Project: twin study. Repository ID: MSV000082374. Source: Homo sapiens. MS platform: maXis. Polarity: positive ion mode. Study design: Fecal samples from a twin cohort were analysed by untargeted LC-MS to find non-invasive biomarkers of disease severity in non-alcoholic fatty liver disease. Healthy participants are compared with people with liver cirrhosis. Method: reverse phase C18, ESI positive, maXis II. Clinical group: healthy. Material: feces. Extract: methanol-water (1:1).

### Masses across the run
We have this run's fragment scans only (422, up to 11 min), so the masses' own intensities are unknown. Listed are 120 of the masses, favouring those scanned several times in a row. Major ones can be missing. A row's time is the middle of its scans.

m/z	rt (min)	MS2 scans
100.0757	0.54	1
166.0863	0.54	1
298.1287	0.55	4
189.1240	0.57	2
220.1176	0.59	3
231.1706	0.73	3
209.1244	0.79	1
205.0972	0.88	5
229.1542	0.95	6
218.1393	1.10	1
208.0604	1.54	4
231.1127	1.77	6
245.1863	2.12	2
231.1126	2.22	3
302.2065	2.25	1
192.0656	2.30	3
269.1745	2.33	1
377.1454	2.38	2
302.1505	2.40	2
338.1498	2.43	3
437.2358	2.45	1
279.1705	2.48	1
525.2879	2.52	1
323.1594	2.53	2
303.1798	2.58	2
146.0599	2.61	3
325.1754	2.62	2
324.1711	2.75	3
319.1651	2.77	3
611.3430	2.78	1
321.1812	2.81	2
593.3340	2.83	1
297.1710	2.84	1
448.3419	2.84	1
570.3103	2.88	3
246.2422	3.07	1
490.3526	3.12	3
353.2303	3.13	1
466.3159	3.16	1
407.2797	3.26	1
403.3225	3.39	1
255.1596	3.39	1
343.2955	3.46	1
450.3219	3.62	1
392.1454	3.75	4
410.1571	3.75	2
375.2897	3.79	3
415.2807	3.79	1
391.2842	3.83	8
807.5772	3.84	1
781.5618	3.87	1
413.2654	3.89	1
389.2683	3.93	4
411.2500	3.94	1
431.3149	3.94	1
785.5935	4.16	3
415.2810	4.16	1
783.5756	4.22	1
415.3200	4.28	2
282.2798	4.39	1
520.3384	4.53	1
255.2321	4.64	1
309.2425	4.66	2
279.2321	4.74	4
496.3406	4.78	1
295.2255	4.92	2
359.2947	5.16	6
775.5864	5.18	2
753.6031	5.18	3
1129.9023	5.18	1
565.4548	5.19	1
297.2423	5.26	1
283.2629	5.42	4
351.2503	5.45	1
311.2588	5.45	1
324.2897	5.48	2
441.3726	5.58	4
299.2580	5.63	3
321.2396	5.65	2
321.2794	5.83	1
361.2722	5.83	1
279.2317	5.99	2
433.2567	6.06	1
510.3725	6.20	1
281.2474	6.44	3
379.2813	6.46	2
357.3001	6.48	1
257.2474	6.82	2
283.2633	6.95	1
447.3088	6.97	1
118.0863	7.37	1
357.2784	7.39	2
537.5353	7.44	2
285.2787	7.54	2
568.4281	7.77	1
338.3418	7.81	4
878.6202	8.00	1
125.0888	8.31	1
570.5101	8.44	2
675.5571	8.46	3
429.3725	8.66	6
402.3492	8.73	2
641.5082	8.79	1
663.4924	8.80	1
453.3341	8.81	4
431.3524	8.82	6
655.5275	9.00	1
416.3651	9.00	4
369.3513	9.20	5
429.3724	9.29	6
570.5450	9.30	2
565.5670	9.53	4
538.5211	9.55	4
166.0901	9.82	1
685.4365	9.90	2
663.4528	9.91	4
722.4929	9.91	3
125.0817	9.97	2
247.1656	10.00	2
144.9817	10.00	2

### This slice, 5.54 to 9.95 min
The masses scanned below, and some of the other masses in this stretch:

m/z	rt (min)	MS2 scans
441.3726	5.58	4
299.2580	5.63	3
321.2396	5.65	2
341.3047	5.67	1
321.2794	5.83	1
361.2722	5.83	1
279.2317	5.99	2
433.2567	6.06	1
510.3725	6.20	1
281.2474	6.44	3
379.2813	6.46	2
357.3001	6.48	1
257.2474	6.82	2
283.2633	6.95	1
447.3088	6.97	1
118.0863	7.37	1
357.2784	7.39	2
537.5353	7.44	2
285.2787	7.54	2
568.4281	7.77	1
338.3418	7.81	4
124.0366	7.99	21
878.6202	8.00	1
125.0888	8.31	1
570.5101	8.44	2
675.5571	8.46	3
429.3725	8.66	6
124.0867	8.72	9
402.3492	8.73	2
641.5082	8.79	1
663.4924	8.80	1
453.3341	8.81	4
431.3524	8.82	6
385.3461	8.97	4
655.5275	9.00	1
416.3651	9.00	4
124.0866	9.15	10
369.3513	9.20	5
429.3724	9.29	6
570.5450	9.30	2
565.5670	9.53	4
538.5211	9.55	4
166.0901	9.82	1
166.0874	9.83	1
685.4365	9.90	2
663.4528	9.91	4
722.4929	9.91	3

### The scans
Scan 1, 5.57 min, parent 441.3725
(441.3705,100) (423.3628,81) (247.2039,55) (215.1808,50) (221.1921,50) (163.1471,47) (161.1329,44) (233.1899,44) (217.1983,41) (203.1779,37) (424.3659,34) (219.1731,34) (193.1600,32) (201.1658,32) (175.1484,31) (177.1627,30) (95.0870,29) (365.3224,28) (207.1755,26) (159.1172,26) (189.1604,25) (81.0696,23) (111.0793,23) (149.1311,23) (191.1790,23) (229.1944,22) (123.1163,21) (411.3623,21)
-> Composition C30H49O2+; not identified further.
Assigned peaks:
m/z 81.0696 C6H9+
m/z 111.0793 C7H11O+
m/z 123.1163 C9H15+
m/z 149.1311 C11H17+
m/z 159.1172 C12H15+
m/z 161.1329 C12H17+
m/z 163.1471 C12H19+
m/z 175.1484 C13H19+
m/z 177.1627 C13H21+
m/z 191.1790 C14H23+
m/z 203.1779 C15H23+
m/z 219.1731 C15H23O+
m/z 229.1944 C17H25+
m/z 233.1899 C16H25O+
m/z 247.2039 C17H27O+ (loss of C13H22O)
m/z 411.3623 C29H47O+ (loss of CH2O)
m/z 423.3628 C30H47O+ (loss of H2O)
m/z 441.3705 precursor

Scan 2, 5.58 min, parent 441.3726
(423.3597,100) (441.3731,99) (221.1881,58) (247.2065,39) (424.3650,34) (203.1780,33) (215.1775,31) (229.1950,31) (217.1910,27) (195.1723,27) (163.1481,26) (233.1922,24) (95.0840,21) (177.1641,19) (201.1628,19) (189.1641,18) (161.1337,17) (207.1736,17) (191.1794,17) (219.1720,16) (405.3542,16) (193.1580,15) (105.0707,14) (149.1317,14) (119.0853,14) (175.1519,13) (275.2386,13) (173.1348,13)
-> Composition C30H49O2+; not identified further.
Assigned peaks:
m/z 119.0853 C9H11+
m/z 149.1317 C11H17+
m/z 163.1481 C12H19+
m/z 177.1641 C13H21+
m/z 189.1641 C14H21+
m/z 191.1794 C14H23+
m/z 193.1580 C13H21O+
m/z 201.1628 C15H21+
m/z 203.1780 C15H23+
m/z 207.1736 C14H23O+
m/z 215.1775 C16H23+
m/z 221.1881 C15H25O+
m/z 229.1950 C17H25+
m/z 423.3597 C30H47O+ (loss of H2O)
m/z 441.3731 precursor

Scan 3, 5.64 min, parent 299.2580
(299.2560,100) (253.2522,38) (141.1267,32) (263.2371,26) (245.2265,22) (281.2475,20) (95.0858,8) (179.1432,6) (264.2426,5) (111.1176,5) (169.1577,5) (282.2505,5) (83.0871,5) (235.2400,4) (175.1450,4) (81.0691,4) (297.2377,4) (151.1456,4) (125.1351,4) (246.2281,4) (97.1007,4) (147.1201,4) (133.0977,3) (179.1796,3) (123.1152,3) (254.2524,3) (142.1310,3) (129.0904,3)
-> Composition C18H35O3+; not identified further.
Assigned peaks:
m/z 81.0691 C6H9+
m/z 95.0858 C7H11+
m/z 97.1007 C7H13+
m/z 129.0904 C7H13O2+ (loss of C11H22O)
m/z 141.1267 C9H17O+ (loss of C9H18O2)
m/z 169.1577 C11H21O+ (loss of C7H14O2)
m/z 179.1796 C13H23+ (loss of C5H12O3)
m/z 235.2400 C17H31+ (loss of CH2O2 + H2O)
m/z 245.2265 C18H29+ (loss of 3 H2O)
m/z 253.2522 C17H33O+ (loss of CH2O2)
m/z 263.2371 C18H31O+ (loss of 2 H2O)
m/z 281.2475 C18H33O2+ (loss of H2O)
m/z 299.2560 precursor

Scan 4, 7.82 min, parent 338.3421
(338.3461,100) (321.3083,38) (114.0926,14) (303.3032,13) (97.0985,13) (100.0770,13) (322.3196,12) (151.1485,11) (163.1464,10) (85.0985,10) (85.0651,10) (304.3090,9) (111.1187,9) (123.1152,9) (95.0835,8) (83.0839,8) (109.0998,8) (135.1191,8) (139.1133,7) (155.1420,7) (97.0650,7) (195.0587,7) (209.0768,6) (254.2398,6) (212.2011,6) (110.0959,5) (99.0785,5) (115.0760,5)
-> Precursor loses H2O + NH3 to 303.3032. By mass alone: 151.1485 C11H19+, 110.0959 C7H12N+, 97.0650 C6H9O+, 85.0651 C5H9O+.

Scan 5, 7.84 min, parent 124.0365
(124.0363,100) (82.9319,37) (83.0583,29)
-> Tentative composition C4H7NNaO2+. A better scan would help confirm this.

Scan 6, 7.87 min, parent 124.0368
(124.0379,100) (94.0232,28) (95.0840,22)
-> Tentative composition C4H7NNaO2+. A better scan would help confirm this.

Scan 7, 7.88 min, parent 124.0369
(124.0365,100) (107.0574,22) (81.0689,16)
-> Tentative composition C4H7NNaO2+. A better scan would help confirm this.

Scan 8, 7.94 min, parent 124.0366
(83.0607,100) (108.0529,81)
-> Tentative composition C4H7NNaO2+. A better scan would help confirm this.

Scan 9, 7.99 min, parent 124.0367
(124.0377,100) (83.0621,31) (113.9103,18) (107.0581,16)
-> Tentative composition C4H7NNaO2+. A better scan would help confirm this.

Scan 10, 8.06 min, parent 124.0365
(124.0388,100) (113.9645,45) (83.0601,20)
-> Tentative composition C4H7NNaO2+. A better scan would help confirm this.

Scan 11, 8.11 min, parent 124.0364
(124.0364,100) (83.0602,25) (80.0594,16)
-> Tentative composition C4H7NNaO2+. A better scan would help confirm this.

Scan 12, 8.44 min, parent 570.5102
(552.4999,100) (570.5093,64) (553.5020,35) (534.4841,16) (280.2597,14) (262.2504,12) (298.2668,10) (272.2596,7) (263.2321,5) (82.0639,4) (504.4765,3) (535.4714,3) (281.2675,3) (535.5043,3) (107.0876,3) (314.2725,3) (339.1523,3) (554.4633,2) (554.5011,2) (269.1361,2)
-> C34H68NO5+; most likely C34H67NO5 as [M+H]+. No structure assigned.
Assigned peaks:
m/z 262.2504 C18H32N+
m/z 534.4841 C34H64NO3+ (loss of 2 H2O)
m/z 552.4999 C34H66NO4+ (loss of H2O)
m/z 570.5093 precursor

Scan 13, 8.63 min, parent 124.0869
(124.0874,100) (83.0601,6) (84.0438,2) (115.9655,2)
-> Composition C6H10N3+; not identified further.
Assigned peaks:
m/z 83.0601 C4H7N2+ (loss of C2H3N)
m/z 124.0874 precursor

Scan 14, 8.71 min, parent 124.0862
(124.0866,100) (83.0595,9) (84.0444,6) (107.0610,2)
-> Composition C6H10N3+; not identified further.
Assigned peaks:
m/z 83.0595 C4H7N2+ (loss of C2H3N)
m/z 107.0610 C6H7N2+ (loss of NH3)
m/z 124.0866 precursor

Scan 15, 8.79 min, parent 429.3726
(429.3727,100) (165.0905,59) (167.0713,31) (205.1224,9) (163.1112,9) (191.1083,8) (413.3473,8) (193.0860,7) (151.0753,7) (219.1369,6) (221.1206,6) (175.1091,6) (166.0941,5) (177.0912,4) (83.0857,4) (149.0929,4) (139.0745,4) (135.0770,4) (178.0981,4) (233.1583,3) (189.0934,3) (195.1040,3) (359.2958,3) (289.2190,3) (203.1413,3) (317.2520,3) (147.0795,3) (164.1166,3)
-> Composition C29H49O2+; not identified further.
Assigned peaks:
m/z 83.0857 C6H11+
m/z 139.0745 C8H11O2+
m/z 147.0795 C10H11O+
m/z 151.0753 C9H11O2+
m/z 163.1112 C11H15O+
m/z 165.0905 C10H13O2+
m/z 177.0912 C11H13O2+
m/z 203.1413 C14H19O+
m/z 205.1224 C13H17O2+
m/z 219.1369 C14H19O2+
m/z 429.3727 precursor

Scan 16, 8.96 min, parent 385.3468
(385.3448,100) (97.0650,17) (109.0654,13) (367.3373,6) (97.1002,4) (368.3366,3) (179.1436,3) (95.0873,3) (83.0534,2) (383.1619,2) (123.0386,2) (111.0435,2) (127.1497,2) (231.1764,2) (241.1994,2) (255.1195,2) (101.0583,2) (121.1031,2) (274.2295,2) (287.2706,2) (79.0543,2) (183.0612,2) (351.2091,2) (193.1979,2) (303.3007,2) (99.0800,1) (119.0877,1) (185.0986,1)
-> Composition C27H45O+; not identified further. Class: Steroids and steroid derivatives.
Assigned peaks:
m/z 79.0543 C6H7+
m/z 97.0650 C6H9O+
m/z 97.1002 C7H13+
m/z 99.0800 C6H11O+
m/z 109.0654 C7H9O+
m/z 274.2295 C19H30O+•
m/z 287.2706 C21H35+ (loss of C6H10O)
m/z 385.3448 precursor

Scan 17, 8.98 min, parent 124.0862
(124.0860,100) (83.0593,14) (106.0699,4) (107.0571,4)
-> Composition C6H10N3+; not identified further.
Assigned peaks:
m/z 83.0593 C4H7N2+ (loss of C2H3N)
m/z 124.0860 precursor

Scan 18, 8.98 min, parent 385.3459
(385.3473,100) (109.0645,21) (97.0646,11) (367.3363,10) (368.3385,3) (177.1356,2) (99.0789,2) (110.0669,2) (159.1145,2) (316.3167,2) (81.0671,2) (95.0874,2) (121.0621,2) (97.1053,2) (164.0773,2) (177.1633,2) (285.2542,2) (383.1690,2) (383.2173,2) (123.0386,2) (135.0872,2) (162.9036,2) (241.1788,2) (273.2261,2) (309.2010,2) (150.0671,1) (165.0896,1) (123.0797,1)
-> Composition C27H45O+; not identified further.
Assigned peaks:
m/z 97.0646 C6H9O+
m/z 109.0645 C7H9O+
m/z 123.0797 C8H11O+
m/z 177.1633 C13H21+
m/z 367.3363 C27H43+ (loss of H2O)
m/z 385.3473 precursor
Chance of each structure for C27H44O [M+H]+:
CCC1C2CCC3=CC(=O)CCC3(C)C2CCC1(C)C(C)CCCC=C(C)C 0.06
CCCCCCCCC1CCC2C3CCC4=CC(=O)CCC4(C)C3CCC12C 0.05
not listed 0.89

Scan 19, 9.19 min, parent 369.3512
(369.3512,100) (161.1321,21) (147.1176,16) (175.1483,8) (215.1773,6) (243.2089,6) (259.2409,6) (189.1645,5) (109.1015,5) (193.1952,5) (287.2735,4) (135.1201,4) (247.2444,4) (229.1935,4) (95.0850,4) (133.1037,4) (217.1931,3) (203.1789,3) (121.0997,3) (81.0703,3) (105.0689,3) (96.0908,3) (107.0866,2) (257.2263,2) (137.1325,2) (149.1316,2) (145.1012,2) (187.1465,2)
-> Composition C27H45+; not identified further.
Assigned peaks:
m/z 81.0703 C6H9+
m/z 95.0850 C7H11+
m/z 105.0689 C8H9+
m/z 109.1015 C8H13+
m/z 121.0997 C9H13+
m/z 137.1325 C10H17+
m/z 145.1012 C11H13+
m/z 149.1316 C11H17+
m/z 161.1321 C12H17+
m/z 175.1483 C13H19+ (loss of C14H26)
m/z 187.1465 C14H19+ (loss of C13H26)
m/z 193.1952 C14H25+ (loss of C13H20)
m/z 203.1789 C15H23+ (loss of C12H22)
m/z 215.1773 C16H23+ (loss of C11H22)
m/z 217.1931 C16H25+ (loss of C11H20)
m/z 229.1935 C17H25+ (loss of C10H20)
m/z 243.2089 C18H27+ (loss of C9H18)
m/z 257.2263 C19H29+ (loss of C8H16)
m/z 259.2409 C19H31+ (loss of C8H14)
m/z 287.2735 C21H35+ (loss of C6H10)
m/z 369.3512 precursor
Chance of each structure:
Cholesterol, CC(C)CCCC(C)C1CCC2C3CC=C4CC(O)CCC4(C)C3CCC12C as [M+H-H2O]+ 0.27
5-beta-cholestan-3-beta,6-beta-diol, CC(C)CCCC(C)C1CCC2C3CC(O)C4CC(O)CCC4(C)C3CCC12C as [M+H-2H2O]+ 0.16
CCCCCCC(C)C1CCC2C3CC=C4CC(O)CCC4(C)C3CCC12C as [M+H-H2O]+ 0.09
CC(C)CCCC(C)C1CCC2C3CCC4CC(O)CC(O)C4(C)C3CCC12C as [M+H-2H2O]+ 0.06
CC(C)CCCC(C)C1CCC2C3CC=C4CCCC(O)C4(C)C3CCC12C as [M+H-H2O]+ 0.04
not listed 0.38

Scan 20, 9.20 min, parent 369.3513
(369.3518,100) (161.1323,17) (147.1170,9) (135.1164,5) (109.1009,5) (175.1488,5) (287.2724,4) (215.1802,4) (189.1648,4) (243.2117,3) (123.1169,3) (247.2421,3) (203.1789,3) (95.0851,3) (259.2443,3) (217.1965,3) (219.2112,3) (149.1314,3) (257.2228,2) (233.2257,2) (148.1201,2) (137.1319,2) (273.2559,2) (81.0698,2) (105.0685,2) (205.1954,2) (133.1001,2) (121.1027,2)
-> Composition C27H45+; not identified further.
Assigned peaks:
m/z 81.0698 C6H9+
m/z 95.0851 C7H11+
m/z 105.0685 C8H9+
m/z 109.1009 C8H13+
m/z 123.1169 C9H15+
m/z 133.1001 C10H13+
m/z 135.1164 C10H15+
m/z 137.1319 C10H17+
m/z 147.1170 C11H15+
m/z 149.1314 C11H17+
m/z 161.1323 C12H17+
m/z 203.1789 C15H23+ (loss of C12H22)
m/z 205.1954 C15H25+ (loss of C12H20)
m/z 219.2112 C16H27+ (loss of C11H18)
m/z 233.2257 C17H29+ (loss of C10H16)
m/z 247.2421 C18H31+ (loss of C9H14)
m/z 273.2559 C20H33+ (loss of C7H12)
m/z 287.2724 C21H35+ (loss of C6H10)
m/z 369.3518 precursor

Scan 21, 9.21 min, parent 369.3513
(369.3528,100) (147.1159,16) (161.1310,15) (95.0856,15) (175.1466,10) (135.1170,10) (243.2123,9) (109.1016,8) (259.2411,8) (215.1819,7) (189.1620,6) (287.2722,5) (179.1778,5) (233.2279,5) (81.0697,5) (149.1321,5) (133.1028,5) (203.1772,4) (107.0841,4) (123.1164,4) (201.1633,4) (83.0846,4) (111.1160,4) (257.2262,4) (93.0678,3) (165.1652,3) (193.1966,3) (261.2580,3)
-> Composition C27H45+; not identified further.
Assigned peaks:
m/z 81.0697 C6H9+
m/z 83.0846 C6H11+
m/z 95.0856 C7H11+
m/z 107.0841 C8H11+
m/z 109.1016 C8H13+
m/z 111.1160 C8H15+
m/z 123.1164 C9H15+
m/z 135.1170 C10H15+
m/z 147.1159 C11H15+
m/z 149.1321 C11H17+
m/z 161.1310 C12H17+
m/z 175.1466 C13H19+ (loss of C14H26)
m/z 179.1778 C13H23+ (loss of C14H22)
m/z 189.1620 C14H21+ (loss of C13H24)
m/z 201.1633 C15H21+ (loss of C12H24)
m/z 257.2262 C19H29+ (loss of C8H16)
m/z 259.2411 C19H31+ (loss of C8H14)
m/z 261.2580 C19H33+ (loss of C8H12)
m/z 287.2722 C21H35+ (loss of C6H10)
m/z 369.3528 precursor

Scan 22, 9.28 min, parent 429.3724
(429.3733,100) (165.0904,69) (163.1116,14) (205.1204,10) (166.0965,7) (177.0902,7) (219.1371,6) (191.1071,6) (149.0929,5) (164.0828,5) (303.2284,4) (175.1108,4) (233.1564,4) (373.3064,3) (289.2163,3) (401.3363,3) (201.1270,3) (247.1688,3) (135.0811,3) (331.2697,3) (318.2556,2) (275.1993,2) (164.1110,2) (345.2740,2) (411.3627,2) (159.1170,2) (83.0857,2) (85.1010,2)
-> Composition C29H49O2+; not identified further.
Assigned peaks:
m/z 163.1116 C11H15O+
m/z 165.0904 C10H13O2+
m/z 175.1108 C12H15O+
m/z 177.0902 C11H13O2+
m/z 191.1071 C12H15O2+
m/z 201.1270 C14H17O+
m/z 205.1204 C13H17O2+
m/z 219.1371 C14H19O2+
m/z 289.2163 C19H29O2+ (loss of C10H20)
m/z 373.3064 C25H41O2+ (loss of C4H8)
m/z 429.3733 precursor

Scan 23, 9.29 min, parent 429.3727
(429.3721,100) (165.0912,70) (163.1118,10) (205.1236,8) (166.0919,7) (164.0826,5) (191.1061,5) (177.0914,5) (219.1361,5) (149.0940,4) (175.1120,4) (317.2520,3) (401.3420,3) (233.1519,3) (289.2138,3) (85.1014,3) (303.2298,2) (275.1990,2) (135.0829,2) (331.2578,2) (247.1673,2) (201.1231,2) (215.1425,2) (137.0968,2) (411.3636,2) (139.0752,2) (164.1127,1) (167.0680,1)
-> Composition C29H49O2+; not identified further.
Assigned peaks:
m/z 163.1118 C11H15O+
m/z 165.0912 C10H13O2+
m/z 175.1120 C12H15O+
m/z 177.0914 C11H13O2+
m/z 191.1061 C12H15O2+
m/z 219.1361 C14H19O2+
m/z 233.1519 C15H21O2+ (loss of C14H28)
m/z 401.3420 C27H45O2+ (loss of C2H4)
m/z 429.3721 precursor
Chance of each structure for C29H48O2 [M+H]+:
Cc1c(C)c2c(c(C)c1O)CCC(C)(C=CCC(C)CCCC(C)CCCC(C)C)O2 0.26
not listed 0.74

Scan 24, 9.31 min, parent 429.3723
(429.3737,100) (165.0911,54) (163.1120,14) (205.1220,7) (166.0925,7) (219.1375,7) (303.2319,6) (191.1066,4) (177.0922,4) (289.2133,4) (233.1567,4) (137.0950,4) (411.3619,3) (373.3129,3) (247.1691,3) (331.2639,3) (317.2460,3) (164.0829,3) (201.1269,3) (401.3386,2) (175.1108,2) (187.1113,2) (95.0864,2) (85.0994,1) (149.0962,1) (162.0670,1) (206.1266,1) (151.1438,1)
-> Tentative composition C29H49O2+.
Assigned peaks:
m/z 137.0950 C9H13O+
m/z 163.1120 C11H15O+
m/z 165.0911 C10H13O2+
m/z 191.1066 C12H15O2+
m/z 201.1269 C14H17O+
m/z 205.1220 C13H17O2+
m/z 219.1375 C14H19O2+
m/z 247.1691 C16H23O2+ (loss of C13H26)
m/z 289.2133 C19H29O2+ (loss of C10H20)
m/z 303.2319 C20H31O2+ (loss of C9H18)
m/z 317.2460 C21H33O2+ (loss of C8H16)
m/z 331.2639 C22H35O2+ (loss of C7H14)
m/z 401.3386 C27H45O2+ (loss of C2H4)
m/z 411.3619 C29H47O+ (loss of H2O)
m/z 429.3737 precursor

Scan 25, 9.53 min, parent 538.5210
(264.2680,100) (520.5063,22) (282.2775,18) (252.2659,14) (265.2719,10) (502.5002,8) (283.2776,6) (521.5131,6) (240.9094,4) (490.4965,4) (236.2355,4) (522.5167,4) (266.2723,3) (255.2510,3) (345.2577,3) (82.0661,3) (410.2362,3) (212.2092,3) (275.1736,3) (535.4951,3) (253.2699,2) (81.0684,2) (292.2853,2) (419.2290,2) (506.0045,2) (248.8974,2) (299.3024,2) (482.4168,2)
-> Fragments are those of a ceramide. Mass fits Cer 18:1;O2/16:0, C34H67NO3, as [M+H]+. Double-bond positions are not determined.
Assigned peaks:
m/z 264.2680 C18H34N+
m/z 282.2775 C18H36NO+
m/z 520.5063 C34H66NO2+ (loss of H2O)

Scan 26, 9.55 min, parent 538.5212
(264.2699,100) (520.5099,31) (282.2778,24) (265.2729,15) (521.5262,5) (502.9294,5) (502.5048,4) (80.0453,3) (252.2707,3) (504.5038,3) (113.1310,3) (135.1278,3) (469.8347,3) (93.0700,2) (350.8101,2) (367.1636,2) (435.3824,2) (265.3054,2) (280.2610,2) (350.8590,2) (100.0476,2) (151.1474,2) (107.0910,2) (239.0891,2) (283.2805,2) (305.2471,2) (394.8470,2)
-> Level 3: Cer 18:1;O2/16:0 | C34H67NO3 | [M+H]+.
Assigned peaks:
m/z 282.2778 C18H36NO+
m/z 520.5099 C34H66NO2+ (loss of H2O)

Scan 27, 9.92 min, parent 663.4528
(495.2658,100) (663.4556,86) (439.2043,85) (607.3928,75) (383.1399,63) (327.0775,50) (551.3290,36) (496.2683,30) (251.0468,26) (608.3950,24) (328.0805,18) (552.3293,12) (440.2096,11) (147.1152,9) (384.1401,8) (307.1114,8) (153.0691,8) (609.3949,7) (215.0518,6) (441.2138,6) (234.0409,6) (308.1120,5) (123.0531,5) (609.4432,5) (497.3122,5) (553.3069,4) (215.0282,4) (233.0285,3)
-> Level 3: C42H63O4P | [M+H]+ | Tris(2,4-di-tert-butylphenyl)phosphate or isomer | CC(C)(C)c1cc(C(C)(C)C)ccc1OP(=O)(Oc1ccc(C(C)(C)C)cc1C(C)(C)C)Oc1ccc(C(C)(C)C)cc1C(C)(C)C.
Assigned peaks:
m/z 383.1399 C22H24O4P+
m/z 439.2043 C26H32O4P+
m/z 495.2658 C30H40O4P+ (loss of C12H24)
m/z 551.3290 C34H48O4P+ (loss of C8H16)
m/z 607.3928 C38H56O4P+ (loss of C4H8)
m/z 663.4556 precursor

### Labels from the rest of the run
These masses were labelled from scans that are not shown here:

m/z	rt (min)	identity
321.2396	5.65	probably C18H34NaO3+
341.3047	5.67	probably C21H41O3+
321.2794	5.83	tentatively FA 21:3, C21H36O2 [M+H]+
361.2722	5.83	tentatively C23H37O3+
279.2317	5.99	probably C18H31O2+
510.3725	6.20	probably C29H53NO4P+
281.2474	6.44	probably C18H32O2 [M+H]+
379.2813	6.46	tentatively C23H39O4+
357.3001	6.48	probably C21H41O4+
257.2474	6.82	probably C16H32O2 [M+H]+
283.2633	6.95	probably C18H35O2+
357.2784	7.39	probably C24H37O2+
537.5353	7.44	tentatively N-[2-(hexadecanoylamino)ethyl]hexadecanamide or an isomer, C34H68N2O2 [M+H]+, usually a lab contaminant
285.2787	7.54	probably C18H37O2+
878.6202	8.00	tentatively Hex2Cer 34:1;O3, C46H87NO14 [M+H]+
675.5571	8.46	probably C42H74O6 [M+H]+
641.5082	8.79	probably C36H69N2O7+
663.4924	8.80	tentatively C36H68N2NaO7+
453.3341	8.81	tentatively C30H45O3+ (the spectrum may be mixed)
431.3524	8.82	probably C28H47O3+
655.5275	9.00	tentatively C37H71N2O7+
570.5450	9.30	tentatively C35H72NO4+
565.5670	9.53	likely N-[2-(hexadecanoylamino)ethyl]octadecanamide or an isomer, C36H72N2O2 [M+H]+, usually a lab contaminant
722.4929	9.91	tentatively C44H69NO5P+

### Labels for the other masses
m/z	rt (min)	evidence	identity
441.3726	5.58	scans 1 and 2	C30H49O2+
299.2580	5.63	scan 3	C18H35O3+
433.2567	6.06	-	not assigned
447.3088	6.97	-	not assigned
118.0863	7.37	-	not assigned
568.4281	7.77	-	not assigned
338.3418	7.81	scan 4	not assigned
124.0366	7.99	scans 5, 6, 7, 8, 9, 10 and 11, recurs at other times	tentatively C4H7NNaO2+ (perhaps background, or a peak's tail)
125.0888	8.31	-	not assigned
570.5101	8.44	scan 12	probably C34H67NO5 [M+H]+
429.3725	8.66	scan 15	C29H49O2+
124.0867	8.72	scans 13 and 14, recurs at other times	C6H10N3+ (perhaps background, or a peak's tail)
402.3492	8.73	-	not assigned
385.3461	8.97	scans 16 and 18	C27H45O+
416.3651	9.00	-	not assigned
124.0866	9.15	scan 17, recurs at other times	C6H10N3+ (perhaps background, or a peak's tail)
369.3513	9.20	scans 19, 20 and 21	C27H45+
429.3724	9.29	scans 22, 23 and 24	C29H49O2+
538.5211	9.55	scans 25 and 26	Cer 18:1;O2/16:0, C34H67NO3 [M+H]+
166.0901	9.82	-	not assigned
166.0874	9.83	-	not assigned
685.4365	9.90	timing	probably [M+Na]+ of the molecule that gives 663.4528 (tentatively Tris(2,4-di-tert-butylphenyl)phosphate or an isomer), usually a lab contaminant
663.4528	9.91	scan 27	tentatively Tris(2,4-di-tert-butylphenyl)phosphate or an isomer, C42H63O4P [M+H]+, usually a lab contaminant

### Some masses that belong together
- At 9.91 min, 2 masses probably come from one molecule, tentatively Tris(2,4-di-tert-butylphenyl)phosphate or an isomer (C42H63O4P), usually a lab contaminant: 663.4528 [M+H]+ and 685.4365 [M+Na]+.